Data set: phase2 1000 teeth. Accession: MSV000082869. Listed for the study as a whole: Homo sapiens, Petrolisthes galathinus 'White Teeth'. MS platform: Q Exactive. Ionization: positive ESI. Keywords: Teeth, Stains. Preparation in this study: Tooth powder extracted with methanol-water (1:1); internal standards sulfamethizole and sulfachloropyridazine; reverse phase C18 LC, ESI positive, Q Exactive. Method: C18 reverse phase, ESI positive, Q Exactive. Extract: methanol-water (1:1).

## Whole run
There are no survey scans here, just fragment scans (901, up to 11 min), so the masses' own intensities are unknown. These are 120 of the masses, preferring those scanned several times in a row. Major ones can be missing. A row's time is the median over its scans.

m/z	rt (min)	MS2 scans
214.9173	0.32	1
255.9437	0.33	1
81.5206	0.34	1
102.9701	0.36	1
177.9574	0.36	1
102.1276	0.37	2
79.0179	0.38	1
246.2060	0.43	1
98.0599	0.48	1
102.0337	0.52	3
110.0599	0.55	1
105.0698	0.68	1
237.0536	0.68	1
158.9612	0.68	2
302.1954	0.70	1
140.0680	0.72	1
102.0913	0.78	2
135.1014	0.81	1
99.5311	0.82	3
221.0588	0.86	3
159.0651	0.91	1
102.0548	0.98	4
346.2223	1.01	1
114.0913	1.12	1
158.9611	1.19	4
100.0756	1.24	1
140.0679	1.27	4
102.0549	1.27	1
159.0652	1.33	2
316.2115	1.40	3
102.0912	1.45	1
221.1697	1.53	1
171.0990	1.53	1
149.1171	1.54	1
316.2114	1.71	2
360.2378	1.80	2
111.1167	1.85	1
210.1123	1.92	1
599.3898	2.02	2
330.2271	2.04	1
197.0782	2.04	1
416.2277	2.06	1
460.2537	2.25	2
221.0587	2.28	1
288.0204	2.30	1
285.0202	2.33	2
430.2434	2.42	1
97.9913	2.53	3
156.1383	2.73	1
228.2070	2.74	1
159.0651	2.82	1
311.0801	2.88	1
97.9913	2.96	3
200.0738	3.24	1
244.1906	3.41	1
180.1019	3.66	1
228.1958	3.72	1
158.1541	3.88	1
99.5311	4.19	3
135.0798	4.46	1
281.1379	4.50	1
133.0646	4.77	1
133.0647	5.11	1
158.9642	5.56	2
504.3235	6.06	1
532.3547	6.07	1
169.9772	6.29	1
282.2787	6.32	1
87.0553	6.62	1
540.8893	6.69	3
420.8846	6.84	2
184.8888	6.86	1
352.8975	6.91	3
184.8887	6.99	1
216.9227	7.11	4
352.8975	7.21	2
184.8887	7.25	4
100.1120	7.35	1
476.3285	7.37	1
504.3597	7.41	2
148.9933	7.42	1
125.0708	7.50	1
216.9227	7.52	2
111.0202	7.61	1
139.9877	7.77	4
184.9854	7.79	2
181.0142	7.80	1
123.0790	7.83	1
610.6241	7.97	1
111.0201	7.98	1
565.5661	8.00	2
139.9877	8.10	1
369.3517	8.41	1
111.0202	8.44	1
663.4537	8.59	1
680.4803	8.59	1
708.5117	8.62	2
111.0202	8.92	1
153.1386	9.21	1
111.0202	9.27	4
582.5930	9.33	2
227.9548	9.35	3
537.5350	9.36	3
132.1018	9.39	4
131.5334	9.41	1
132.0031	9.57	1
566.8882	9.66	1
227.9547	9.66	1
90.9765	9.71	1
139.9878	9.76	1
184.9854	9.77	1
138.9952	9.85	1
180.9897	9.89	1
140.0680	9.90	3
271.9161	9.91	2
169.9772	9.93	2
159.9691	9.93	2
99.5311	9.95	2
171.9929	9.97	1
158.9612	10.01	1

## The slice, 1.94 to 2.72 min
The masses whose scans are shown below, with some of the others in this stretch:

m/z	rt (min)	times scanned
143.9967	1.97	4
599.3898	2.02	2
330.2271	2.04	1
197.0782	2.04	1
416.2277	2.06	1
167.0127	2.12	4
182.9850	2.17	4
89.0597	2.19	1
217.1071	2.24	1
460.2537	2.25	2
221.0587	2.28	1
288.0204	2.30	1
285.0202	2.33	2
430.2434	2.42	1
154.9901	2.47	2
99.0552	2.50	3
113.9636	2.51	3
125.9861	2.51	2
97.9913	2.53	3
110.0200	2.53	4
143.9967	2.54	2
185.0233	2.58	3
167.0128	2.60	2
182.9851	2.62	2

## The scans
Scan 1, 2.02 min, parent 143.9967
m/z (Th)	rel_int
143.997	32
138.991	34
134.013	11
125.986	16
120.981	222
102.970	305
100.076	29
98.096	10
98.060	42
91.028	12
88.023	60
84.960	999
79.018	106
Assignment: Reads as calcium adduct ion (CaC3H6NO3+). (p = 0.58)

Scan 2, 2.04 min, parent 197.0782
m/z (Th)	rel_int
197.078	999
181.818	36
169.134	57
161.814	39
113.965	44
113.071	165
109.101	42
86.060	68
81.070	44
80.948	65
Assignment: The ion is C8H14NaO4+. This ion alone may not settle the call.

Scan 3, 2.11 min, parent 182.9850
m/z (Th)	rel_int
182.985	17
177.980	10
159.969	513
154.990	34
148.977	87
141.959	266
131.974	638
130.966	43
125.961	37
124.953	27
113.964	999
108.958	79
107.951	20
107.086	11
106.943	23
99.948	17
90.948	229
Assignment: Likely inorganic or metal-containing ion. (p = 0.80)

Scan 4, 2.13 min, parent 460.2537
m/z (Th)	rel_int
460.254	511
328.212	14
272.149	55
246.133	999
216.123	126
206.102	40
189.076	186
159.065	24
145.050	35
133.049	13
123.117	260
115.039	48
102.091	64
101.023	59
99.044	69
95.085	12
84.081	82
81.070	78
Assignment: Ion C22H38NO9+, likely [M+H]+ of C22H37NO9; structure open. (p = 0.87).
Assigned peaks:
460.254: C22H38NO9+ precursor
272.149: C13H22NO5+
246.133: C11H20NO5+
216.123: C10H18NO4+
189.076: C8H13O5+
123.117: C9H15+
115.039: C5H7O3+
102.091: C5H12NO+
101.023: C4H5O3+
99.044: C5H7O2+
84.081: C5H10N+
81.070: C6H9+
Candidates for C22H37NO9 [M+H]+, with the chance of each:
20% COC(=O)CCC(=O)OC1CC(C)(C)N(CCOC(=O)CCC(=O)OCCO)C(C)(C)C1 (in silico)
80% not listed

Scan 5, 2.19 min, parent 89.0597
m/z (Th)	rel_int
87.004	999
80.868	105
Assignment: Ion formula probably C4H9O2+. This scan alone may not settle the call.

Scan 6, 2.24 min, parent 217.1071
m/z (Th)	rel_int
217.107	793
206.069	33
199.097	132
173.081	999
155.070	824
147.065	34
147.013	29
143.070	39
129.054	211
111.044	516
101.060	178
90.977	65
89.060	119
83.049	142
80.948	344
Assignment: Ion C10H17O5+, likely [M+H]+ of C10H16O5; structure open. (p = 0.79).
Assigned peaks:
217.107: C10H17O5+ precursor
199.097: C10H15O4+
173.081: C8H13O4+
155.070: C8H11O3+
129.054: C6H9O3+
111.044: C6H7O2+
101.060: C5H9O2+
89.060: C4H9O2+
83.049: C5H7O+
Candidates, with the chance of each:
29% Lactone G (AA-DEG), O=C1CCCCC(=O)OCCOCCO1 as [M+H]+
5% bis(2-hydroxyethyl) hexanedioate, O=C(CCCCC(=O)OCCO)OCCO as [M+H-H2O]+
66% not listed

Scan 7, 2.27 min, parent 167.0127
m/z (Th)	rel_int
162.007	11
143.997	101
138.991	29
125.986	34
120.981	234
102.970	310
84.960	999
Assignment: Likely inorganic or metal-containing ion. (p = 0.80)

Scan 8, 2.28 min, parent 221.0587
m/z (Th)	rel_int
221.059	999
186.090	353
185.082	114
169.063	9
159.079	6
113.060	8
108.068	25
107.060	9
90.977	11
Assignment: Ion C10H10ClN4+, likely [M+H]+ of C10H9ClN4; structure open. (p = 0.76).
Assigned peaks:
221.059: C10H10ClN4+ precursor
186.090: C10H10N4+•
185.082: C10H9N4+
Candidates for C10H9ClN4 [M+H]+, with the chance of each:
22% 4-N-(6-chloropyridazin-3-yl)benzene-1,4-diamine, Nc1ccc(Nc2ccc(Cl)nn2)cc1
3% Nc1ccc(Nc2nccc(Cl)n2)cc1 (in silico)
75% not listed

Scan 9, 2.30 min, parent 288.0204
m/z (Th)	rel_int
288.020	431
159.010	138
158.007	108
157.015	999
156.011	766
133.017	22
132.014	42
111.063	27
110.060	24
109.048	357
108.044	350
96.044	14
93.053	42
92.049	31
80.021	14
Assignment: Likely Cc1onc(NS(=O)(=O)c2ccc(N)cc2)c1Cl (C10H10ClN3O3S, [M+H]+). (p = 0.73).
Assigned peaks:
288.020: C10H11ClN3O3S+ precursor
159.010: C6H7O3S+
156.011: C6H6NO2S+ from *S(=O)(=O)c1ccc(N)cc1
108.044: C6H6NO+
Candidates for C10H10ClN3O3S [M+H]+, with the chance of each:
73% Cc1onc(NS(=O)(=O)c2ccc(N)cc2)c1Cl
27% not listed

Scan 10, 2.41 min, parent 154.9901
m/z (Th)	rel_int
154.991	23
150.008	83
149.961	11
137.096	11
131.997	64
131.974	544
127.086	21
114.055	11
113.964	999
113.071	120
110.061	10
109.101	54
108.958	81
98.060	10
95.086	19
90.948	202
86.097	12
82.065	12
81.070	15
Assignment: Likely inorganic or metal-containing ion. (p = 0.80)

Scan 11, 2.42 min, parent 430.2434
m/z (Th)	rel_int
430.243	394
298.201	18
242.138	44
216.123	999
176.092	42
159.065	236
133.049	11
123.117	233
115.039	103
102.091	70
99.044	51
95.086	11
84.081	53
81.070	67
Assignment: Likely COC(=O)CCC(=O)OCCN1C(C)(C)CC(OC(=O)CCC(=O)OC)CC1(C)C (C21H35NO8, [M+H]+). (p = 0.78). Likely class: Carboxylic acids and derivatives.
Assigned peaks:
430.243: C21H36NO8+ precursor
242.138: C12H20NO4+
216.123: C10H18NO4+
176.092: C7H14NO4+
159.065: C7H11O4+ from *CCOC(=O)CCC(=O)OC
123.117: C9H15+
115.039: C5H7O3+ from *C(=O)CCC(=O)OC
102.091: C5H12NO+
99.044: C5H7O2+
84.081: C5H10N+ tetrahydropyridinium (piperidine type)
81.070: C6H9+
Candidates for C21H35NO8 [M+H]+, with the chance of each:
78% COC(=O)CCC(=O)OCCN1C(C)(C)CC(OC(=O)CCC(=O)OC)CC1(C)C
22% not listed

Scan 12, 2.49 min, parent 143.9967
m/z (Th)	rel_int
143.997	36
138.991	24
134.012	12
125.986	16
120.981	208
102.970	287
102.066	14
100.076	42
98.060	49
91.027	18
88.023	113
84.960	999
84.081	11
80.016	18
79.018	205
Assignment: Reads as calcium adduct ion (CaC3H6NO3+). (p = 0.58)

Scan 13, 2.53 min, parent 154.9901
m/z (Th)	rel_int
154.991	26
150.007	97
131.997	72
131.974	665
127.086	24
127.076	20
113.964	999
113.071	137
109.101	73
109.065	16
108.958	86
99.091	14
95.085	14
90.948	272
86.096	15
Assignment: Likely inorganic or metal-containing ion. (p = 0.80)

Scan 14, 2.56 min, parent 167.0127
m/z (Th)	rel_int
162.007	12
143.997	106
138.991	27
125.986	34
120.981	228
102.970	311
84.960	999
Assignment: Likely inorganic or metal-containing ion. (p = 0.80)

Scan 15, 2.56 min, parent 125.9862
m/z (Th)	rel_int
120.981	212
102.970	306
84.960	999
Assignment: Reads as calcium adduct ion (CaC3H4NO2+). (p = 0.65)

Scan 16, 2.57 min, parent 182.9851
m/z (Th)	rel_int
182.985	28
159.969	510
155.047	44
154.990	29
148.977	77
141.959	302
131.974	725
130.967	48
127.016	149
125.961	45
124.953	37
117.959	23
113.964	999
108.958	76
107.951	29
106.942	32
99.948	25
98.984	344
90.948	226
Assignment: Likely inorganic or metal-containing ion. (p = 0.80)

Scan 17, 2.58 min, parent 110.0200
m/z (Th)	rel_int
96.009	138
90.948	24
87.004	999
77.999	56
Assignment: Likely inorganic or metal-containing ion. (p = 0.92)

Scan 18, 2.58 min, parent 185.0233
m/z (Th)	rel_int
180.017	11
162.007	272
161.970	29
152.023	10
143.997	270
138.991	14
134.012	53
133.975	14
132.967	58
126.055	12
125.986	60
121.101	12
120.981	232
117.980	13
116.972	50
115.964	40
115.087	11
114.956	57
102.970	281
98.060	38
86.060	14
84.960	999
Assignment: Reads as calcium adduct ion (CaC5H9N2O3+). (p = 0.93)

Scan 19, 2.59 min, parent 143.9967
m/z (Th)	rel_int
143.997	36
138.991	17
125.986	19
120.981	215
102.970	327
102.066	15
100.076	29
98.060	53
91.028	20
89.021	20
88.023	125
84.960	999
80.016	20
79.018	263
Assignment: Reads as calcium adduct ion (CaC3H6NO3+). (p = 0.58)

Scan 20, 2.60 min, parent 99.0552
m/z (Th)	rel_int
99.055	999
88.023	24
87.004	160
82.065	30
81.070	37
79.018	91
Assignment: The ion is C4H7N2O+. This scan alone may not settle the call.

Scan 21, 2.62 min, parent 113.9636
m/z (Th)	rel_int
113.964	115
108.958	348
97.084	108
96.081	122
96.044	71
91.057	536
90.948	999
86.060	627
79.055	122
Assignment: No annotation.

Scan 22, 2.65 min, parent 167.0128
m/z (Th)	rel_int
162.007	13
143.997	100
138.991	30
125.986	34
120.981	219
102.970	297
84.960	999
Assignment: Likely inorganic or metal-containing ion. (p = 0.80)

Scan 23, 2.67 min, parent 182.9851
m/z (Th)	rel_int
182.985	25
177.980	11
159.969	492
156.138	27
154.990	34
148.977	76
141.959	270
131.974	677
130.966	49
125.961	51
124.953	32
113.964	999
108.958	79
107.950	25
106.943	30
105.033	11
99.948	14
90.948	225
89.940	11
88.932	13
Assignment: Likely inorganic or metal-containing ion. (p = 0.80)

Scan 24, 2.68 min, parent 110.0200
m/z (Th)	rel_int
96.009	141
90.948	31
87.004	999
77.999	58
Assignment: Likely inorganic or metal-containing ion. (p = 0.92)

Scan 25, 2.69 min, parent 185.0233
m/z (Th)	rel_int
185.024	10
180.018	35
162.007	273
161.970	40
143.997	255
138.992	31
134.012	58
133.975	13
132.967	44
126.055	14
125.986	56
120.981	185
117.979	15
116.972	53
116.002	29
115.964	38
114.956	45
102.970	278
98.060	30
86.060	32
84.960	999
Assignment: Reads as calcium adduct ion (CaC5H9N2O3+). (p = 0.93)

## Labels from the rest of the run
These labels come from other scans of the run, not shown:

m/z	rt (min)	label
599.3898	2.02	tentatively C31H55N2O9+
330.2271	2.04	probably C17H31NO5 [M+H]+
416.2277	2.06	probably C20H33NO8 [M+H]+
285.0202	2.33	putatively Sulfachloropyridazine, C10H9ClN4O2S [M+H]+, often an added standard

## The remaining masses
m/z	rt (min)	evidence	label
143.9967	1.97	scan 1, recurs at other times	probably a calcium adduct ion (perhaps background, or a peak's tail)
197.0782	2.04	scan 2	probably C8H14NaO4+
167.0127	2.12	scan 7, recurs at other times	probably an inorganic or metal-containing ion (perhaps background, or a peak's tail)
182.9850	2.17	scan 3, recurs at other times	probably an inorganic or metal-containing ion (perhaps background, or a peak's tail)
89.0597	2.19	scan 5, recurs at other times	tentatively C4H9O2+ (perhaps background, or a peak's tail)
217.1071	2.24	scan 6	probably C10H16O5 [M+H]+
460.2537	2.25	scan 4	probably C22H37NO9 [M+H]+
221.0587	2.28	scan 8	probably C10H9ClN4 [M+H]+
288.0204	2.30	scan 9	likely Cc1onc(NS(=O)(=O)c2ccc(N)cc2)c1Cl, C10H10ClN3O3S [M+H]+, often an added standard
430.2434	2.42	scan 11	likely COC(=O)CCC(=O)OCCN1C(C)(C)CC(OC(=O)CCC(=O)OC)CC1(C)C, C21H35NO8 [M+H]+, usually a lab contaminant
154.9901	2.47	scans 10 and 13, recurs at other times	probably an inorganic or metal-containing ion (perhaps background, or a peak's tail)
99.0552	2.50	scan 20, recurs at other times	probably C4H7N2O+ (perhaps background, or a peak's tail)
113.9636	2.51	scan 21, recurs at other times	unassigned (perhaps background, or a peak's tail)
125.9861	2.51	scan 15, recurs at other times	probably a calcium adduct ion (perhaps background, or a peak's tail)
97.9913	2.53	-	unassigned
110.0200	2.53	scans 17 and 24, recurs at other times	probably an inorganic or metal-containing ion (perhaps background, or a peak's tail)
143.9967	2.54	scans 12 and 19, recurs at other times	probably a calcium adduct ion (perhaps background, or a peak's tail)
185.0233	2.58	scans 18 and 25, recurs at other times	probably a calcium adduct ion (perhaps background, or a peak's tail)
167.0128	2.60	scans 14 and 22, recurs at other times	probably an inorganic or metal-containing ion (perhaps background, or a peak's tail)
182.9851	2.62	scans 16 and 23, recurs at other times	probably an inorganic or metal-containing ion (perhaps background, or a peak's tail)